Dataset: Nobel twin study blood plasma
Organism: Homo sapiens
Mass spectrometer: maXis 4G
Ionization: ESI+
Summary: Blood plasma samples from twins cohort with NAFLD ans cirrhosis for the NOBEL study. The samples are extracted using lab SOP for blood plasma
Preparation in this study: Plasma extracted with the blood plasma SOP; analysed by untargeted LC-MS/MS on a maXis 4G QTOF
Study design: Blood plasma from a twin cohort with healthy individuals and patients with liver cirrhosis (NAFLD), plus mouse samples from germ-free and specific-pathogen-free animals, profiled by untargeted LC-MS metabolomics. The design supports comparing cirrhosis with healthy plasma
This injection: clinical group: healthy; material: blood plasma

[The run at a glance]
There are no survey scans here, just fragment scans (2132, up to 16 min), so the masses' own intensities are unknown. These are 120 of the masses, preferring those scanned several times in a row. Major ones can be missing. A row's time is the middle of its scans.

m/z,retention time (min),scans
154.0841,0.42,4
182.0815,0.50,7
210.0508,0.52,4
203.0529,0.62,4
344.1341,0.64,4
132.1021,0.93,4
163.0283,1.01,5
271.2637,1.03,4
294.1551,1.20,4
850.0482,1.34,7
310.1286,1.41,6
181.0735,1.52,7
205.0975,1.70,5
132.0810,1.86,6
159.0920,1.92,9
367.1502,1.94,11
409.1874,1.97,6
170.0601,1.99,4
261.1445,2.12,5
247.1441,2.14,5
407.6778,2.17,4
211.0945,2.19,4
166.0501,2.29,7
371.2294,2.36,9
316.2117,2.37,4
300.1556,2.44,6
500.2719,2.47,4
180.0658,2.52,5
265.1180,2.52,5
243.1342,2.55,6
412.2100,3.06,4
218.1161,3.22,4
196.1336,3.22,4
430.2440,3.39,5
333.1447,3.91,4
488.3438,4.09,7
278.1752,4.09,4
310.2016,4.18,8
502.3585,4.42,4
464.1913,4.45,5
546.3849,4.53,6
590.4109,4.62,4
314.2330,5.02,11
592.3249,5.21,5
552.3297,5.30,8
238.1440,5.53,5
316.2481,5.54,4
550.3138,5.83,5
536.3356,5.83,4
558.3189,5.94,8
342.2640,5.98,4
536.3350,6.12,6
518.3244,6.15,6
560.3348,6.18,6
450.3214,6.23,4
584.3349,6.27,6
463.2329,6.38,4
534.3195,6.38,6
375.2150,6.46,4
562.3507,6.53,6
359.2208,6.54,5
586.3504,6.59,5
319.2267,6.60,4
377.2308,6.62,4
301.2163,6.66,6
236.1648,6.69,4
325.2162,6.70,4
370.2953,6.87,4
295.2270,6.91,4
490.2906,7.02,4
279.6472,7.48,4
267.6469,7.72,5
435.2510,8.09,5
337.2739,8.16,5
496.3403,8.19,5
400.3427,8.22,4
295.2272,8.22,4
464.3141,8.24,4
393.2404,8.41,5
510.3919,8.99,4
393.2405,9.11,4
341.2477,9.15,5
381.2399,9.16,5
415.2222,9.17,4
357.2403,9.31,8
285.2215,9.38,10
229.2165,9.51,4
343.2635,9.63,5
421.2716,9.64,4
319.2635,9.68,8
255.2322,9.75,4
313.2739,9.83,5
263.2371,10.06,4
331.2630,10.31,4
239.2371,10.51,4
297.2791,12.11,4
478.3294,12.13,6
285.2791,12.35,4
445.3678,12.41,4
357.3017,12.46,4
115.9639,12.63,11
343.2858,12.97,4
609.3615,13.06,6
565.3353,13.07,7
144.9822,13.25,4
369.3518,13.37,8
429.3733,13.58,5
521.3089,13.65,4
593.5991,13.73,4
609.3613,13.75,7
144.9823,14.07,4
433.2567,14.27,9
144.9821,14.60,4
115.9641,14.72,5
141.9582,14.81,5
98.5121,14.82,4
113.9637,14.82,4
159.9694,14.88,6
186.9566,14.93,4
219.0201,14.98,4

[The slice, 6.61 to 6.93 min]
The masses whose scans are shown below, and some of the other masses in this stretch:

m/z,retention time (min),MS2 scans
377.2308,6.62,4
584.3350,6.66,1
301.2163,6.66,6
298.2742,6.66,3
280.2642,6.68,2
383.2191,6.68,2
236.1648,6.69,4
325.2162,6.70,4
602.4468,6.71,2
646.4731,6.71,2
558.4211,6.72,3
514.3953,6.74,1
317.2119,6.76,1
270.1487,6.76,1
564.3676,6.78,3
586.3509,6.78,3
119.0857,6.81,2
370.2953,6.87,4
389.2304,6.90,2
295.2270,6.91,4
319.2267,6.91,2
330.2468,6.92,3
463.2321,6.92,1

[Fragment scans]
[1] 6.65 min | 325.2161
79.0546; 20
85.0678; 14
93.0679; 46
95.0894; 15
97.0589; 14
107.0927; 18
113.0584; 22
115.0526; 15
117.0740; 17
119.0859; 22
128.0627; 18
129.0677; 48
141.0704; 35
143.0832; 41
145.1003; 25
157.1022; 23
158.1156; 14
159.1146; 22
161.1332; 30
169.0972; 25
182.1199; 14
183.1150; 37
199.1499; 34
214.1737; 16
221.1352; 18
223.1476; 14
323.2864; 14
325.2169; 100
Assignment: Ion formula probably C22H29O2+. Much of the strong signal is not assigned to this ion.

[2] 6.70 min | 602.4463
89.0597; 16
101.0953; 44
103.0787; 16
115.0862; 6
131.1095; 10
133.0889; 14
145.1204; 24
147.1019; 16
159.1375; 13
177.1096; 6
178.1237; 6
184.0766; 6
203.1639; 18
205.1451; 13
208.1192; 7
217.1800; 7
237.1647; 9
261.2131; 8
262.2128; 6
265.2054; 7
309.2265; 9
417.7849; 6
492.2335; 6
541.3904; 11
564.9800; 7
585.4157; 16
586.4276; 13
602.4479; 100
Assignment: Low-mass fragments fit 147.1019 C7H15O3+, 115.0862 C5H11N2O+, 89.0597 C4H9O2+. No confident formula. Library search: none.

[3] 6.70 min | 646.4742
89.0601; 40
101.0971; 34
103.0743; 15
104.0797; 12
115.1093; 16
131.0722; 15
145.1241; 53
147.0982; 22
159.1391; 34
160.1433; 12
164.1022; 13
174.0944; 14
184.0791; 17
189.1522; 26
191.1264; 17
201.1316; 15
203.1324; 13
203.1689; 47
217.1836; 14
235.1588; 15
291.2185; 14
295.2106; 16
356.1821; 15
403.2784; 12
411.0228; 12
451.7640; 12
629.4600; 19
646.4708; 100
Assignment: Low-mass fragments fit 89.0601 C4H9O2+. No confident formula. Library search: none.

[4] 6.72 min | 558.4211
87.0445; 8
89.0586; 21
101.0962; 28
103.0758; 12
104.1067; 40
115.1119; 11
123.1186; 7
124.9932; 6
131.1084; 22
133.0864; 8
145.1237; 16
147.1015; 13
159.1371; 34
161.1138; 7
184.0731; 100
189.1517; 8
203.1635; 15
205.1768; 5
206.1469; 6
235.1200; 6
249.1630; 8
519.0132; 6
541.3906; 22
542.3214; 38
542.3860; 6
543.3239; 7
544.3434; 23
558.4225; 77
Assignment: Low-mass fragments fit 147.1015 C7H15O3+, 133.0864 C6H13O3+, 115.1119 C7H15O+, 104.1067 C5H14NO+, 103.0758 C5H11O2+, 101.0962 C6H13O+, 87.0445 C4H7O2+. No confident formula. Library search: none.

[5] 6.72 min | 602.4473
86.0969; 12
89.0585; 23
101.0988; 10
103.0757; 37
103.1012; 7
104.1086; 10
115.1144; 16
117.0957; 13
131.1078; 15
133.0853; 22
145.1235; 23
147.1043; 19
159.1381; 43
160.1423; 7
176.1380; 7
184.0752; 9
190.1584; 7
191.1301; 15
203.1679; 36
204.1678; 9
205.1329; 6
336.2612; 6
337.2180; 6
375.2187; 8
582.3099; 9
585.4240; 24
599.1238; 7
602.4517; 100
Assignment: Low-mass fragments fit 159.1381 C9H19O2+, 103.0757 C5H11O2+, 86.0969 C5H12N+. No confident formula. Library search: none.

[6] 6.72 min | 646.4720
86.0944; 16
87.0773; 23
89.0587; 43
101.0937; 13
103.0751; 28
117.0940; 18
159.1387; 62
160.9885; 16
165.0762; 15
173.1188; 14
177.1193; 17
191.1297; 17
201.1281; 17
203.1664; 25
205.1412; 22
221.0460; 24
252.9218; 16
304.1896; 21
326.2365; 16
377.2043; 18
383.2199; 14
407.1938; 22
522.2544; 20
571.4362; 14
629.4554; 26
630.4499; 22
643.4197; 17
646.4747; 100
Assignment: Low-mass fragments fit 165.0762 C6H13O5+, 103.0751 C5H11O2+. No confident formula. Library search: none.

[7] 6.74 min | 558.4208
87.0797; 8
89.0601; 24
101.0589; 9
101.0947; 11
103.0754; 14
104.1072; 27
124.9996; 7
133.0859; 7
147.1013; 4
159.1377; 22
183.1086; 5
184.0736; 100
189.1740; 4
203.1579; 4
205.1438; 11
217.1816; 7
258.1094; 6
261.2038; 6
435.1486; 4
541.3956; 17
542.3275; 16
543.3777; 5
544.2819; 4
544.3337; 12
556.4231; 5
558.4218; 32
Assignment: Precursor loses NH3 to 541.3956. Low-mass fragments fit 159.1377 C9H19O2+, 133.0859 C6H13O3+, 104.1072 C5H14NO+, 103.0754 C5H11O2+, 89.0601 C4H9O2+. No confident formula. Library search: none.

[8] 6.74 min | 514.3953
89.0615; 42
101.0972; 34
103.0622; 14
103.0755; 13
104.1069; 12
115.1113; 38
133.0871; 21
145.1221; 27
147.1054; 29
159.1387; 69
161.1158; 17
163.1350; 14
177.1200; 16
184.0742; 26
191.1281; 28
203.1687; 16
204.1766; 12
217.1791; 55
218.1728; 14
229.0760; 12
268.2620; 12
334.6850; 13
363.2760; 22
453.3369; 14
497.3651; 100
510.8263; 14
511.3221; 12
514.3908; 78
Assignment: Low-mass fragments fit 145.1221 C8H17O2+, 104.1069 C5H14NO+, 103.0755 C5H11O2+. No confident formula. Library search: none.

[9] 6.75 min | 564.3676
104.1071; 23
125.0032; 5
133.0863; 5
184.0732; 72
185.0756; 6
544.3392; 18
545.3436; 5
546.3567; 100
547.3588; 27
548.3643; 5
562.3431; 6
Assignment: Probably PC 20:1, C28H54NO8P, as [M+H]+. (p = 0.90).
Assigned peaks: 104.1071 C5H14NO+ | 184.0732 C5H15NO4P+ | 546.3567 C28H53NO7P+ (H2O lost)

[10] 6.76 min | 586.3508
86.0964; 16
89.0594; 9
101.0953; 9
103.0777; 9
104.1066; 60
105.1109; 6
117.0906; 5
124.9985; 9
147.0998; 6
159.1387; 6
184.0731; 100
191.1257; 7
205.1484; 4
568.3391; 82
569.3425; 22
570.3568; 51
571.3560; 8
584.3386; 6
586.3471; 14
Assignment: Comes out with scan 9, and the two masses fit one molecule, C28H54NO8P, as [M+H]+ there and [M+Na]+ here. Going by this scan only: Ion C30H53NO8P+, likely [M+H]+ of C30H52NO8P; structure open. (p = 0.84). Class: Glycerophospholipids.
Assigned peaks: 86.0964 C5H12N+ | 101.0953 C6H13O+ | 104.1066 C5H14NO+ | 117.0906 C6H13O2+ | 159.1387 C9H19O2+ | 184.0731 C5H15NO4P+ | 568.3391 C30H51NO7P+ (H2O lost) | 586.3471 C30H53NO8P+ (precursor)

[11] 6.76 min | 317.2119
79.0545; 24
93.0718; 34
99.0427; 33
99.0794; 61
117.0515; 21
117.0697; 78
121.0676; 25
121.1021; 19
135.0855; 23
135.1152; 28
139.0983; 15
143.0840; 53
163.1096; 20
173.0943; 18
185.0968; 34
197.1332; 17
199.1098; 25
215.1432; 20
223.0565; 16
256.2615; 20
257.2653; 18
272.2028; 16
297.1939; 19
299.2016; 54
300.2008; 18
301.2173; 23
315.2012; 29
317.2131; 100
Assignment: Ion C20H29O3+, likely [M+H]+ of C20H28O3; structure open.

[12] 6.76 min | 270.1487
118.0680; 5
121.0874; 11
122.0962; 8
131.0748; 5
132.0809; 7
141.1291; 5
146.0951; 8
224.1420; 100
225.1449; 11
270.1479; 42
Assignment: Low-mass fragments fit 132.0809 C9H10N+, 122.0962 C8H12N+. No confident formula. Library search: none.

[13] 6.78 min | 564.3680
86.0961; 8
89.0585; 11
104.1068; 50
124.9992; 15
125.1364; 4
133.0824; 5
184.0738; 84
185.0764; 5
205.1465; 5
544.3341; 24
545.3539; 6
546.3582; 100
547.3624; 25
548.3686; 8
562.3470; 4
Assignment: The ion is C28H55NO8P+.

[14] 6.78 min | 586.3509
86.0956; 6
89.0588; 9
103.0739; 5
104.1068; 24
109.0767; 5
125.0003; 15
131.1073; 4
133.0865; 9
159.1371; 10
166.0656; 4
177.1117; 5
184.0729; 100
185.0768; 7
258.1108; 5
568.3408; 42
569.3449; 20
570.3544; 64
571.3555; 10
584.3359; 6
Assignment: Elutes with scan 9, and the two masses fit one molecule, C28H54NO8P, as [M+H]+ there and [M+Na]+ here. From this scan alone: Ion C30H53NO8P+, likely [M+H]+ of C30H52NO8P; structure open. (p = 0.84). Class: Glycerophospholipids.
Assigned peaks: 86.0956 C5H12N+ | 104.1068 C5H14NO+ | 125.0003 C2H6O4P+ | 131.1073 C7H15O2+ | 159.1371 C9H19O2+ | 166.0656 C12H8N+ | 184.0729 C5H15NO4P+ | 258.1108 C8H21NO6P+ | 568.3408 C30H51NO7P+ (H2O lost)

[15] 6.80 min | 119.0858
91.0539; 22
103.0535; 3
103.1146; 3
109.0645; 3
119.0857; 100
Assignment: The ion is C9H11+. (p = 1.00).
Assigned peaks: 91.0539 C7H7+ (C2H4 lost) | 103.0535 C8H7+ (CH4 lost) | 119.0857 C9H11+ (precursor)

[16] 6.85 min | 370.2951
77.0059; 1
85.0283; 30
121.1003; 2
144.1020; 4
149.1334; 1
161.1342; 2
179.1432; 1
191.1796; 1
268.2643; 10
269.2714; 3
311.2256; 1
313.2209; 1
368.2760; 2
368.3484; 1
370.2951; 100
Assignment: The ion is C21H40NO4+. (p = 1.00).
Assigned peaks: 85.0283 C4H5O2+ | 121.1003 C9H13+ | 144.1020 C7H14NO2+ | 149.1334 C11H17+ | 179.1432 C12H19O+ (C9H21NO3 lost) | 191.1796 C14H23+ (C7H17NO4 lost) | 268.2643 C17H34NO+ (C4H6O3 lost) | 370.2951 C21H40NO4+ (precursor)

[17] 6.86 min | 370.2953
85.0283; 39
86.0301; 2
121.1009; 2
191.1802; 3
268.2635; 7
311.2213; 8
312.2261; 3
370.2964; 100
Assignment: Tentatively the lipid CAR 14:1 (C21H40NO4, [M]+). (p = 0.57).
Assigned peaks: 85.0283 C4H5O2+ | 121.1009 C9H13+ | 191.1802 C14H23+ (C7H17NO4 lost) | 268.2635 C17H34NO+ (C4H6O3 lost) | 311.2213 C18H31O4+ (C3H9N lost) | 370.2964 C21H40NO4+ (precursor)

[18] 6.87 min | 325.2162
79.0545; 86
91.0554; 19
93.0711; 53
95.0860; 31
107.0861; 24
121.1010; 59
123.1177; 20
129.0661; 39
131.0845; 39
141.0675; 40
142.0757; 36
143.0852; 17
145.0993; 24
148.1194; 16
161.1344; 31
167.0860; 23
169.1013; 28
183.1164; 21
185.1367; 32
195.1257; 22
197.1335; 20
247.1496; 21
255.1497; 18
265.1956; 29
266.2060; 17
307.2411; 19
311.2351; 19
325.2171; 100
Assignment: The ion is C22H29O2+.

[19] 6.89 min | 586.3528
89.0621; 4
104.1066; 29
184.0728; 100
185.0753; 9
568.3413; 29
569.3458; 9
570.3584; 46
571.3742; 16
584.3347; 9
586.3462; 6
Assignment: Elutes with scan 9, and together they fit one molecule, C28H54NO8P, as [M+H]+ there and [M+Na]+ here. From this scan alone: Ion C30H53NO8P+, likely [M+H]+ of C30H52NO8P; structure open. A better scan would help confirm this. (p = 0.74).
Assigned peaks: 104.1066 C5H14NO+ | 184.0728 C5H15NO4P+ | 568.3413 C30H51NO7P+ (H2O lost) | 586.3462 C30H53NO8P+ (precursor)

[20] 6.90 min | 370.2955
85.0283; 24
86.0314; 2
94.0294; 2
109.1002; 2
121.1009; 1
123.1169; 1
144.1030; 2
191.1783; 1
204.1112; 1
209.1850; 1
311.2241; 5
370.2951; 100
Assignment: The ion is C21H40NO4+. A better scan would help confirm this. (p = 0.97).
Assigned peaks: 85.0283 C4H5O2+ | 94.0294 C5H4NO+ | 109.1002 C8H13+ | 121.1009 C9H13+ | 123.1169 C9H15+ | 370.2951 C21H40NO4+ (precursor)

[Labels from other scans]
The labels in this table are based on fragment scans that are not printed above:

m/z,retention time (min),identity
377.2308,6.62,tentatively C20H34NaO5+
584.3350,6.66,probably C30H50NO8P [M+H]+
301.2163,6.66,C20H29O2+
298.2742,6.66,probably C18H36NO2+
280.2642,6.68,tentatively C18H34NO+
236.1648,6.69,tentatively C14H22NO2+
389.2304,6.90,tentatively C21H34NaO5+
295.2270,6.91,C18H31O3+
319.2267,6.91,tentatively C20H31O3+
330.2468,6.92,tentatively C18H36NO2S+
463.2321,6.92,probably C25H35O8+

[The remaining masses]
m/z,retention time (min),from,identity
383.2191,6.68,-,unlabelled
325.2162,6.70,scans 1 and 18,tentatively C22H29O2+ (the spectrum may be mixed)
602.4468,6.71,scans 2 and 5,unlabelled
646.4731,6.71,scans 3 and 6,unlabelled
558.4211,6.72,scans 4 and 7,unlabelled
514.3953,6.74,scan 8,unlabelled
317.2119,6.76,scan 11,probably C20H28O3 [M+H]+
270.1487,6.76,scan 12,unlabelled
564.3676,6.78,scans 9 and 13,"likely PC 20:1, C28H54NO8P [M+H]+"
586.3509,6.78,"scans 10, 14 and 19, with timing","probably C30H52NO8P [M+H]+, though it may just be [M+Na]+ of the molecule that gives 564.3676 (likely PC 20:1)"
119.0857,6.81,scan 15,C9H11+
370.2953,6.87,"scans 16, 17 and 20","tentatively CAR 14:1, C21H40NO4 [M]+"